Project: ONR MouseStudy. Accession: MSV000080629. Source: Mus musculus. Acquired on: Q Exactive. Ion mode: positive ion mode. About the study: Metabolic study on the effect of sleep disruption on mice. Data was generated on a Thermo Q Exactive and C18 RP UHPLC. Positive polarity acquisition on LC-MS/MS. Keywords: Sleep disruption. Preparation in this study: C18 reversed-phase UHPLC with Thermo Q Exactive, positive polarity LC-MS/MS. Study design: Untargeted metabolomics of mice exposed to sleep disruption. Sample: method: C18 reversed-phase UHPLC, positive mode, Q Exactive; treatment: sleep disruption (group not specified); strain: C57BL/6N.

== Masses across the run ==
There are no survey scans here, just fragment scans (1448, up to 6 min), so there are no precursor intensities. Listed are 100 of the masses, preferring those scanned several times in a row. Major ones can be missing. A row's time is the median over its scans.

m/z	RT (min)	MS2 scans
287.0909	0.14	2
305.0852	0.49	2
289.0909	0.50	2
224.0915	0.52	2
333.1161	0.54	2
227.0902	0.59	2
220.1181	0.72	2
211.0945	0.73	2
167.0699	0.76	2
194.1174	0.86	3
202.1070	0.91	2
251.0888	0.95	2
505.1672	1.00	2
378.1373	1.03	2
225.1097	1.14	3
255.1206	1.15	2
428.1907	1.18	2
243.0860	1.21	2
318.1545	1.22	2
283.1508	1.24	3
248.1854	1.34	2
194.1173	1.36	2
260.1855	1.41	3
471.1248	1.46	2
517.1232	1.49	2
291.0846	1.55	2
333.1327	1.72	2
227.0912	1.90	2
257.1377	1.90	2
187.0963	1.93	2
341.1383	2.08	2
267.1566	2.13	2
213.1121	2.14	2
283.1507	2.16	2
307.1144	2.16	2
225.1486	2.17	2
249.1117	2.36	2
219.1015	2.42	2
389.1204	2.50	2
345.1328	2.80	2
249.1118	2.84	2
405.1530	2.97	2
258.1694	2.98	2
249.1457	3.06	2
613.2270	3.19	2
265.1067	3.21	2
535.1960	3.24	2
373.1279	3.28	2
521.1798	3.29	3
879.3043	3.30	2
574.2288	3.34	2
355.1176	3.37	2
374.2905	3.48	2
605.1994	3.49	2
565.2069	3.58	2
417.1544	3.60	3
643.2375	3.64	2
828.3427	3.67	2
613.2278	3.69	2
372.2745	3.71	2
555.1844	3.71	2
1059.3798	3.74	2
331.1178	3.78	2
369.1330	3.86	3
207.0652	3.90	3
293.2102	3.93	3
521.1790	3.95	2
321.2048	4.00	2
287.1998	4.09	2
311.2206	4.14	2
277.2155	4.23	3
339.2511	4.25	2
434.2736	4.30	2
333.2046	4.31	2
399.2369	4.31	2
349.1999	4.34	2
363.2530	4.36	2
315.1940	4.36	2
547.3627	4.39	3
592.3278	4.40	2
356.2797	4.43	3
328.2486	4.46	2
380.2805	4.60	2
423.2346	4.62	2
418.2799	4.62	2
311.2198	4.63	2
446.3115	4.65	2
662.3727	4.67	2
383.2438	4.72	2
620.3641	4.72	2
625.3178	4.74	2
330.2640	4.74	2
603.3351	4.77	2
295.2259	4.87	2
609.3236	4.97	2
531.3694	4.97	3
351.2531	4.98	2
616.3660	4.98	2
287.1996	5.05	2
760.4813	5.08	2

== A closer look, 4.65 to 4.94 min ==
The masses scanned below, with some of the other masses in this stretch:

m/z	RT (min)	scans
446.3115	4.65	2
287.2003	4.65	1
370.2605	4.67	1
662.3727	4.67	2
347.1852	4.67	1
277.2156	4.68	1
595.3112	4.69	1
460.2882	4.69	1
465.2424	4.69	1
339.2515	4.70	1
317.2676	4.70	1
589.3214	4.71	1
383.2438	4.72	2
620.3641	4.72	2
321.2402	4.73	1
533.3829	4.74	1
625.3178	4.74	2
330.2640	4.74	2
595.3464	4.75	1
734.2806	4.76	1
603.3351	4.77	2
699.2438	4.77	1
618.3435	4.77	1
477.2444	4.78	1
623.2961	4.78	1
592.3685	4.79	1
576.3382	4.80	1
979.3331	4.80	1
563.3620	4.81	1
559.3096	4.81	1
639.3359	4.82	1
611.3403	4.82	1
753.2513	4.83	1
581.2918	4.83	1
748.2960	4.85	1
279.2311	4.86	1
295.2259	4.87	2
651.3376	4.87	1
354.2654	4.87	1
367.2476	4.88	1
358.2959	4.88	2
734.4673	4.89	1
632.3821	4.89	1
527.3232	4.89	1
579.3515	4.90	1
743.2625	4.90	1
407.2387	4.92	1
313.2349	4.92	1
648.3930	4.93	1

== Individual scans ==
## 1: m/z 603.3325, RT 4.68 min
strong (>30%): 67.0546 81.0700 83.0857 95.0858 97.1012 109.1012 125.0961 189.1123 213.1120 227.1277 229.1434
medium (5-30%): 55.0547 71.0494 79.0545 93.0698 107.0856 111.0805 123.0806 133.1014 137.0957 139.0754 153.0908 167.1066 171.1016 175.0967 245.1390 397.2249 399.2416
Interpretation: By mass alone: 133.1014 C10H13+, 123.0806 C8H11O+, 109.1012 C8H13+, 107.0856 C8H11+, 97.1012 C7H13+, 95.0858 C7H11+, 93.0698 C7H9+, 83.0857 C6H11+, 81.0700 C6H9+, 79.0545 C6H7+, 71.0494 C4H7O+, 67.0546 C5H7+, 55.0547 C4H7+. Tentative formulas, best first: C37H47O7+, score 0.32; C34H51O7S+, score 0.15.

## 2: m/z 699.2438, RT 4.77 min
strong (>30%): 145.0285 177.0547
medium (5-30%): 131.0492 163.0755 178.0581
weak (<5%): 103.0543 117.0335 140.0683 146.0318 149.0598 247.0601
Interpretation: Ion formula probably C39H39O12+.
Peak assignments: 177.0547 = C10H9O3+; 163.0755 = C10H11O2+; 145.0285 = C9H5O2+; 131.0492 = C9H7O+; 117.0335 = C8H5O+

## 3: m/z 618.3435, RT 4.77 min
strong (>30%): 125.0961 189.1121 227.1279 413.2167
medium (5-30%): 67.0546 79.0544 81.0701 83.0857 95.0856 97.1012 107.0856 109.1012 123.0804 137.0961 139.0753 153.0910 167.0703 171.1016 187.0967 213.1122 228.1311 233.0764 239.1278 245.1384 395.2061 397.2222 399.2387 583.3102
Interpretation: By mass alone: 109.1012 C8H13+, 107.0856 C8H11+, 97.1012 C7H13+, 95.0856 C7H11+, 83.0857 C6H11+, 81.0701 C6H9+, 79.0544 C6H7+, 67.0546 C5H7+.

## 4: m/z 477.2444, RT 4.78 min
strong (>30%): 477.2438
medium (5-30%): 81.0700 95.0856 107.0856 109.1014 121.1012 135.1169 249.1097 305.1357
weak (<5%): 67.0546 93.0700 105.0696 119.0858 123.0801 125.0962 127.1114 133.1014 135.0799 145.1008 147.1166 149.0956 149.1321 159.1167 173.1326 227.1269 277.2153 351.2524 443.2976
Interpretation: Likely formula C24H38O8 ([M+Na]+, ion C24H38NaO8+). This ion alone may not settle the call.
Peak assignments: 477.2438 = C24H38NaO8+ (precursor); 305.1357 = C15H22NaO5+ loss of C9H16O3; 249.1097 = C12H18NaO4+; 227.1269 = C12H19O4+; 173.1326 = C13H17+; 159.1167 = C12H15+; 149.1321 = C11H17+; 149.0956 = C10H13O+; 147.1166 = C11H15+; 145.1008 = C11H13+; 135.1169 = C10H15+; 135.0799 = C9H11O+; 133.1014 = C10H13+; 127.1114 = C8H15O+; 125.0962 = C8H13O+; 123.0801 = C8H11O+; 121.1012 = C9H13+; 119.0858 = C9H11+; 109.1014 = C8H13+; 107.0856 = C8H11+; 105.0696 = C8H9+; 95.0856 = C7H11+; 93.0700 = C7H9+; 81.0700 = C6H9+; 67.0546 = C5H7+

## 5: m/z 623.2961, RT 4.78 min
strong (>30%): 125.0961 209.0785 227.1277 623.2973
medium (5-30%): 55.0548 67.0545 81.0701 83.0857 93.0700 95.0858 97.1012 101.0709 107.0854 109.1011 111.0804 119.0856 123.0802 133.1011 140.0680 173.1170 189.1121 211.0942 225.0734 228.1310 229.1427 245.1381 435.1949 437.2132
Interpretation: By mass alone: 133.1011 C10H13+, 119.0856 C9H11+, 109.1011 C8H13+, 107.0854 C8H11+, 101.0709 C4H9N2O+, 97.1012 C7H13+, 95.0858 C7H11+, 93.0700 C7H9+, 83.0857 C6H11+, 81.0701 C6H9+, 67.0545 C5H7+, 55.0548 C4H7+.

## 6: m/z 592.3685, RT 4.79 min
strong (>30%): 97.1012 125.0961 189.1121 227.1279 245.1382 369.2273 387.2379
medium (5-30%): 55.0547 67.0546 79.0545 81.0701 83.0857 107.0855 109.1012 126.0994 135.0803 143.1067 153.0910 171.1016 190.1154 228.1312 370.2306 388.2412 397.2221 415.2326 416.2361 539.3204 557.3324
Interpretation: Likely formula C29H50O11 ([M+NH4]+, ion C29H54NO11+).
Peak assignments: 557.3324 = C29H49O10+ loss of H2O + NH3; 539.3204 = C29H47O9+ loss of 2 H2O + NH3; 415.2326 = C21H35O8+ loss of C8H19NO3; 387.2379 = C20H35O7+; 369.2273 = C20H33O6+; 245.1382 = C12H21O5+; 227.1279 = C12H19O4+; 189.1121 = C9H17O4+; 171.1016 = C9H15O3+; 153.0910 = C9H13O2+; 143.1067 = C8H15O2+; 135.0803 = C9H11O+; 125.0961 = C8H13O+; 109.1012 = C8H13+; 107.0855 = C8H11+; 97.1012 = C7H13+; 83.0857 = C6H11+; 81.0701 = C6H9+; 79.0545 = C6H7+; 67.0546 = C5H7+; 55.0547 = C4H7+

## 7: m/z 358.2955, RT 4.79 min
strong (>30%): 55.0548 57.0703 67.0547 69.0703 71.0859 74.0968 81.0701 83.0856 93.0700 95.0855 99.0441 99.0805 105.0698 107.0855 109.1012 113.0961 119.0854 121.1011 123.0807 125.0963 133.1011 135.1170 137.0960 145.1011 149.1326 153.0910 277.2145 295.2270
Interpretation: The ion is C20H40NO4+.
Peak assignments: 295.2270 = C18H31O3+; 277.2145 = C18H29O2+; 153.0910 = C9H13O2+; 149.1326 = C11H17+; 145.1011 = C11H13+; 137.0960 = C9H13O+; 135.1170 = C10H15+; 133.1011 = C10H13+; 125.0963 = C8H13O+; 123.0807 = C8H11O+; 121.1011 = C9H13+; 119.0854 = C9H11+; 113.0961 = C7H13O+; 109.1012 = C8H13+; 107.0855 = C8H11+; 105.0698 = C8H9+; 99.0805 = C6H11O+; 99.0441 = C5H7O2+; 95.0855 = C7H11+; 93.0700 = C7H9+; 83.0856 = C6H11+; 81.0701 = C6H9+; 71.0859 = C5H11+; 69.0703 = C5H9+; 67.0547 = C5H7+; 57.0703 = C4H9+; 55.0548 = C4H7+

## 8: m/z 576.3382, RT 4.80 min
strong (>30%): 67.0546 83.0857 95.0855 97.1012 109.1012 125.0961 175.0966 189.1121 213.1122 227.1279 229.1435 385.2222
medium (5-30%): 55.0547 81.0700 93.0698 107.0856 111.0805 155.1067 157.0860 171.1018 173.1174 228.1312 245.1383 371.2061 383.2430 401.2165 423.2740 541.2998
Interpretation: Losses from the precursor: H2O + NH3 to 541.2998. By mass alone: 109.1012 C8H13+, 107.0856 C8H11+, 97.1012 C7H13+, 95.0855 C7H11+, 93.0698 C7H9+, 83.0857 C6H11+, 81.0700 C6H9+, 67.0546 C5H7+, 55.0547 C4H7+. Tentative formulas, best first: C28H50NO11+, score 0.47.

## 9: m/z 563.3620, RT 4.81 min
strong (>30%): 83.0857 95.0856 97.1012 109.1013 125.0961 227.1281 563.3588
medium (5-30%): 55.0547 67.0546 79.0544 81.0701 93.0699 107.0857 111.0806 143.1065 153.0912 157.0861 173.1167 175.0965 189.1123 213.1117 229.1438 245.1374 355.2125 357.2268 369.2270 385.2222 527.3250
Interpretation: By mass alone: 157.0861 C8H13O3+, 111.0806 C7H11O+, 109.1013 C8H13+, 107.0857 C8H11+, 97.1012 C7H13+, 95.0856 C7H11+, 93.0699 C7H9+, 83.0857 C6H11+, 81.0701 C6H9+, 79.0544 C6H7+, 67.0546 C5H7+, 55.0547 C4H7+.

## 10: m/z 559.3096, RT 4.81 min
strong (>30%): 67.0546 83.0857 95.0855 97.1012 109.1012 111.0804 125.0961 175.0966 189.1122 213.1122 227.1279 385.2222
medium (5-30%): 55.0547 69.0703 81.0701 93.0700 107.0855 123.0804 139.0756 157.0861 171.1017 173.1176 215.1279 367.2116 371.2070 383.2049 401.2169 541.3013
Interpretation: Losses from the precursor: H2O to 541.3013. Tentative formulas, best first: C28H47O11+, score 0.65. The first would be C28H46O11 as [M+H]+. Assuming C28H47O11+: fragment formulas: 541.3013 C28H45O10+, 401.2169 C20H33O8+, 385.2222 C20H33O7+, 383.2049 C20H31O7+, 371.2070 C19H31O7+, 367.2116 C20H31O6+, 227.1279 C12H19O4+, 215.1279 C11H19O4+, 213.1122 C11H17O4+, 189.1122 C9H17O4+, 175.0966 C8H15O4+, 173.1176 C9H17O3+, 171.1017 C9H15O3+, 157.0861 C8H13O3+, 139.0756 C8H11O2+, 125.0961 C8H13O+, 123.0804 C8H11O+, 111.0804 C7H11O+, 109.1012 C8H13+, 107.0855 C8H11+, 97.1012 C7H13+, 95.0855 C7H11+, 93.0700 C7H9+, 83.0857 C6H11+, 81.0701 C6H9+, 69.0703 C5H9+, 67.0546 C5H7+, 55.0547 C4H7+.

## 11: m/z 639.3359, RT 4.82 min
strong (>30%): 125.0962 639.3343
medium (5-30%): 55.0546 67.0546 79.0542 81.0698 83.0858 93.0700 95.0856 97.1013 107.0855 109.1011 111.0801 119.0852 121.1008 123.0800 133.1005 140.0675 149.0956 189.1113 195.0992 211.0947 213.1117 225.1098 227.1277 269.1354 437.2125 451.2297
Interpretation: By mass alone: 133.1005 C10H13+, 121.1008 C9H13+, 119.0852 C9H11+, 109.1011 C8H13+, 107.0855 C8H11+, 97.1013 C7H13+, 95.0856 C7H11+, 93.0700 C7H9+, 83.0858 C6H11+, 81.0698 C6H9+, 79.0542 C6H7+, 67.0546 C5H7+, 55.0546 C4H7+. Tentative formulas, best first: C31H52NaO12+, score 0.12.

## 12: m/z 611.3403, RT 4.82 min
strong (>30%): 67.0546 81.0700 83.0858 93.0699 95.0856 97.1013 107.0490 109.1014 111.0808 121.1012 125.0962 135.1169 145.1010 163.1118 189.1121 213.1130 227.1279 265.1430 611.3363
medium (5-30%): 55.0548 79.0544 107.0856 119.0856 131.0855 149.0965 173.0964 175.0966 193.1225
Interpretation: By mass alone: 149.0965 C10H13O+, 145.1010 C11H13+, 135.1169 C10H15+, 131.0855 C10H11+, 125.0962 C8H13O+, 121.1012 C9H13+, 119.0856 C9H11+, 111.0808 C7H11O+, 109.1014 C8H13+, 107.0856 C8H11+, 97.1013 C7H13+, 95.0856 C7H11+, 93.0699 C7H9+, 83.0858 C6H11+, 81.0700 C6H9+, 79.0544 C6H7+, 67.0546 C5H7+, 55.0548 C4H7+.

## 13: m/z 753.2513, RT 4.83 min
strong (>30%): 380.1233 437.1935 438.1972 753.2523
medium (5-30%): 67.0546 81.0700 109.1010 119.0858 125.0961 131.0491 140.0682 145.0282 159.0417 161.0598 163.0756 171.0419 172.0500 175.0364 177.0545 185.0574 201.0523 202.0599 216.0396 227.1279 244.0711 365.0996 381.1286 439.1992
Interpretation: Tentatively Erythro-carolignan E, COc1cc(C=CC(=O)OCCCc2ccc(OC(COC(=O)C=Cc3ccc(O)c(OC)c3)C(O)c3ccc(O)c(OC)c3)c(OC)c2)ccc1O or a related isomer (C40H42O13, [M+Na]+).
Peak assignments: 753.2523 = C40H42NaO13+ (precursor); 365.0996 = C19H18NaO6+; 227.1279 = C12H19O4+; 216.0396 = C10H9NaO4+•; 202.0599 = C10H11NaO3+•; 201.0523 = C10H10NaO3+; 185.0574 = C10H10NaO2+; 177.0545 = C10H9O3+; 175.0364 = C8H8NaO3+; 172.0500 = C9H9NaO2+•; 171.0419 = C9H8NaO2+; 163.0756 = C10H11O2+; 161.0598 = C10H9O2+; 159.0417 = C8H8NaO2+; 145.0282 = C9H5O2+; 131.0491 = C9H7O+; 125.0961 = C8H13O+; 119.0858 = C9H11+; 109.1010 = C8H13+; 81.0700 = C6H9+; 67.0546 = C5H7+
Chance of each structure for C40H42O13 [M+Na]+: 0.32 Erythro-carolignan E, COc1cc(C=CC(=O)OCCCc2ccc(OC(COC(=O)C=Cc3ccc(O)c(OC)c3)C(O)c3ccc(O)c(OC)c3)c(OC)c2)ccc1O; 0.04 COc1ccc(C(O)C(COC(=O)C=Cc2ccc(O)c(OC)c2)Oc2ccc(CCCOC(=O)C=Cc3ccc(O)c(OC)c3)cc2OC)cc1O; 0.64 not listed

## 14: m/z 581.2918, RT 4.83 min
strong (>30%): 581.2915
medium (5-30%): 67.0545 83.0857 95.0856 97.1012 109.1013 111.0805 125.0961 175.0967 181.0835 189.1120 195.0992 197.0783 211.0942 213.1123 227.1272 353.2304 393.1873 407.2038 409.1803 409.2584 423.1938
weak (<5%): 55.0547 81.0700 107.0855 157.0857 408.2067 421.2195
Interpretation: By mass alone: 109.1013 C8H13+, 107.0855 C8H11+, 97.1012 C7H13+, 95.0856 C7H11+, 83.0857 C6H11+, 81.0700 C6H9+, 67.0545 C5H7+, 55.0547 C4H7+.

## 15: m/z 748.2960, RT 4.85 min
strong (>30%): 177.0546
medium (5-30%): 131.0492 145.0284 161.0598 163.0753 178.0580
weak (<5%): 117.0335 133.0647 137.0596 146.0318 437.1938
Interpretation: Appears at about the same time as scan 13, and the two masses fit one molecule, C40H42O13, as [M+Na]+ there and [M+NH4]+ here. That would make the ion C40H46NO13+.
Peak assignments: 437.1938 = C26H29O6+; 177.0546 = C10H9O3+; 163.0753 = C10H11O2+; 161.0598 = C10H9O2+; 145.0284 = C9H5O2+; 131.0492 = C9H7O+
Chance of each structure for C40H42O13 [M+NH4]+: 0.49 Erythro-carolignan E, COc1cc(C=CC(=O)OCCCc2ccc(OC(COC(=O)C=Cc3ccc(O)c(OC)c3)C(O)c3ccc(O)c(OC)c3)c(OC)c2)ccc1O; 0.04 COc1ccc(C(O)C(COC(=O)C=Cc2ccc(O)c(OC)c2)Oc2ccc(CCCOC(=O)C=Cc3ccc(O)c(OC)c3)cc2OC)cc1O; 0.47 not listed

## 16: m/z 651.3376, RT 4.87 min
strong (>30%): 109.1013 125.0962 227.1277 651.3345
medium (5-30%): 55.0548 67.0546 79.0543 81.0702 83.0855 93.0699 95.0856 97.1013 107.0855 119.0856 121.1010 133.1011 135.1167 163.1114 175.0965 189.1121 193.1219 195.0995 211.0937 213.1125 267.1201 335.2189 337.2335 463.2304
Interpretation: Tentative formulas, best first: C34H51O12+, score 0.58. The first would be C34H50O12 as [M+H]+. Assuming C34H51O12+: fragments: 463.2304 C25H35O8+, 227.1277 C12H19O4+, 213.1125 C11H17O4+, 193.1219 C12H17O2+, 189.1121 C9H17O4+, 175.0965 C8H15O4+, 163.1114 C11H15O+, 135.1167 C10H15+, 133.1011 C10H13+, 125.0962 C8H13O+, 121.1010 C9H13+, 119.0856 C9H11+, 109.1013 C8H13+, 107.0855 C8H11+, 97.1013 C7H13+, 95.0856 C7H11+, 93.0699 C7H9+, 83.0855 C6H11+, 81.0702 C6H9+, 79.0543 C6H7+, 67.0546 C5H7+, 55.0548 C4H7+.

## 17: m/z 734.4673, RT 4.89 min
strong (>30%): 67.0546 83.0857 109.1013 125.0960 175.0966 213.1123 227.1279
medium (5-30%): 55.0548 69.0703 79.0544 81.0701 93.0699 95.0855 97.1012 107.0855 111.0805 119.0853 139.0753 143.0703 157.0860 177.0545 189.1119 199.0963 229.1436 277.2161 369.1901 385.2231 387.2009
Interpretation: Ion formula probably C37H68NO13+.
Peak assignments: 387.2009 = C19H31O8+; 385.2231 = C20H33O7+; 369.1901 = C19H29O7+; 277.2161 = C18H29O2+; 229.1436 = C12H21O4+; 227.1279 = C12H19O4+; 213.1123 = C11H17O4+; 199.0963 = C10H15O4+; 189.1119 = C9H17O4+; 177.0545 = C10H9O3+; 175.0966 = C8H15O4+; 157.0860 = C8H13O3+; 143.0703 = C7H11O3+; 139.0753 = C8H11O2+; 125.0960 = C8H13O+; 119.0853 = C9H11+; 111.0805 = C7H11O+; 109.1013 = C8H13+; 107.0855 = C8H11+; 97.1012 = C7H13+; 95.0855 = C7H11+; 93.0699 = C7H9+; 83.0857 = C6H11+; 81.0701 = C6H9+; 79.0544 = C6H7+; 69.0703 = C5H9+; 67.0546 = C5H7+; 55.0548 = C4H7+
Chance of each structure for C37H64O13 [M+NH4]+: 0.14 CCCCCCCCC1OOC(CCCCCCCC(=O)OCC(COC(=O)CCCCCCC(=O)O)OC(=O)CCCCCCC(=O)O)O1; 0.86 not listed

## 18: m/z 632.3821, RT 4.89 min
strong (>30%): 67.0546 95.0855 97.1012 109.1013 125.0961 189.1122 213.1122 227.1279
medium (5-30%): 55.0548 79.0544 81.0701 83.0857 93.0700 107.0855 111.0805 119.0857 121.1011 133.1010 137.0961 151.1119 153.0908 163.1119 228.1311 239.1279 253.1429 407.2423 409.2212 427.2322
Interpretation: By mass alone: 151.1119 C10H15O+, 133.1010 C10H13+, 121.1011 C9H13+, 119.0857 C9H11+, 109.1013 C8H13+, 107.0855 C8H11+, 97.1012 C7H13+, 95.0855 C7H11+, 93.0700 C7H9+, 83.0857 C6H11+, 81.0701 C6H9+, 79.0544 C6H7+, 67.0546 C5H7+, 55.0548 C4H7+. Tentative formulas, best first: C35H54NO9+, score 0.10.

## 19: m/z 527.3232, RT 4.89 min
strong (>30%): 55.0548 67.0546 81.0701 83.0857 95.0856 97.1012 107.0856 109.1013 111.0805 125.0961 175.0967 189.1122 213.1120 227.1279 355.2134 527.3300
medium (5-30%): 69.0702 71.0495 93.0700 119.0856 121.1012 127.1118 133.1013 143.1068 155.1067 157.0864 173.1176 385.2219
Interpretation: By mass alone: 173.1176 C9H17O3+, 157.0864 C8H13O3+, 143.1068 C8H15O2+, 133.1013 C10H13+, 121.1012 C9H13+, 119.0856 C9H11+, 109.1013 C8H13+, 107.0856 C8H11+, 97.1012 C7H13+, 95.0856 C7H11+, 93.0700 C7H9+, 83.0857 C6H11+, 81.0701 C6H9+, 71.0495 C4H7O+, 69.0702 C5H9+, 67.0546 C5H7+, 55.0548 C4H7+. Tentative formulas, best first: C28H47O9+, score 0.30.

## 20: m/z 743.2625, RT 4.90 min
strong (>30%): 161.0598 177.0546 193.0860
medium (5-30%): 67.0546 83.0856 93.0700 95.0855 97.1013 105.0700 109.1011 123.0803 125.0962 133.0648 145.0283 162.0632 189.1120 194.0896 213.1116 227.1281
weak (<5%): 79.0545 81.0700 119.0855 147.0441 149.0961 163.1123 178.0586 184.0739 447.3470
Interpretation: By mass alone: 109.1011 C8H13+, 105.0700 C8H9+, 97.1013 C7H13+, 95.0855 C7H11+, 93.0700 C7H9+, 83.0856 C6H11+, 67.0546 C5H7+.

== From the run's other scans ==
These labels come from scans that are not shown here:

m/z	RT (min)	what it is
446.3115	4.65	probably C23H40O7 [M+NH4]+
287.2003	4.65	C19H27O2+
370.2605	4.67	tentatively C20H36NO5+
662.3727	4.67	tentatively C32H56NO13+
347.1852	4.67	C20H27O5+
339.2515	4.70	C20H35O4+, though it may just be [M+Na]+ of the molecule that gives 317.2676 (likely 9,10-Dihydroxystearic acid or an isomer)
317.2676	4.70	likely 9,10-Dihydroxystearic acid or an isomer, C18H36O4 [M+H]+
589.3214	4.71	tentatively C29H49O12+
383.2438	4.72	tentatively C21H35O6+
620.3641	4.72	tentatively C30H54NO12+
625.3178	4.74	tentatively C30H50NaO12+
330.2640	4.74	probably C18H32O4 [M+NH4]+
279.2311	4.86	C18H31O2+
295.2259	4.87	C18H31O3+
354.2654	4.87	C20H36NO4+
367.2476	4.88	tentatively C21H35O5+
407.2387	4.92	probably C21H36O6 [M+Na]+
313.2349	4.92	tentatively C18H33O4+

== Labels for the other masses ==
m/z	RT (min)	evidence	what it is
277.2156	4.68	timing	probably [M+H-2H2O]+ of the molecule that gives 330.2640 (C18H32O4)
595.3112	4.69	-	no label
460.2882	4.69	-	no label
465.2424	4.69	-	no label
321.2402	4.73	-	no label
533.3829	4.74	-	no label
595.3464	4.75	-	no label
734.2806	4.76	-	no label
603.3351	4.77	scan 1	no label
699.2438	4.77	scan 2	tentatively C39H39O12+
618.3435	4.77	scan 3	no label
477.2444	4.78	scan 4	probably C24H38O8 [M+Na]+
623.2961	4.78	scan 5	no label
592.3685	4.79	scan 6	probably C29H50O11 [M+NH4]+
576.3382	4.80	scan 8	no label
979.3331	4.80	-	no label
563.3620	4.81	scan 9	no label
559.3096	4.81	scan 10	no label
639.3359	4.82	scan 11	no label
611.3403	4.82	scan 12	no label
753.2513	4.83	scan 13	tentatively Erythro-carolignan E or an isomer, C40H42O13 [M+Na]+
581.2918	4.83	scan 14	no label
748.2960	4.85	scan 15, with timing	probably [M+NH4]+ of the molecule that gives 753.2513 (tentatively Erythro-carolignan E or an isomer)
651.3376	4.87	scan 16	no label
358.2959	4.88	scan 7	C20H40NO4+
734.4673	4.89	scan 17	tentatively C37H68NO13+
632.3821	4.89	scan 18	no label
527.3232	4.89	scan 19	no label
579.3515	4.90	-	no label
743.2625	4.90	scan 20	no label
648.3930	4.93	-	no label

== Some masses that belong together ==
- At 4.74 min, 2 masses probably come from one molecule, C18H32O4: 330.2640 [M+NH4]+ and 277.2156 [M+H-2H2O]+.
- At 4.83 min, 2 masses probably come from one molecule, tentatively Erythro-carolignan E or an isomer (C40H42O13): 753.2513 [M+Na]+ and 748.2960 [M+NH4]+.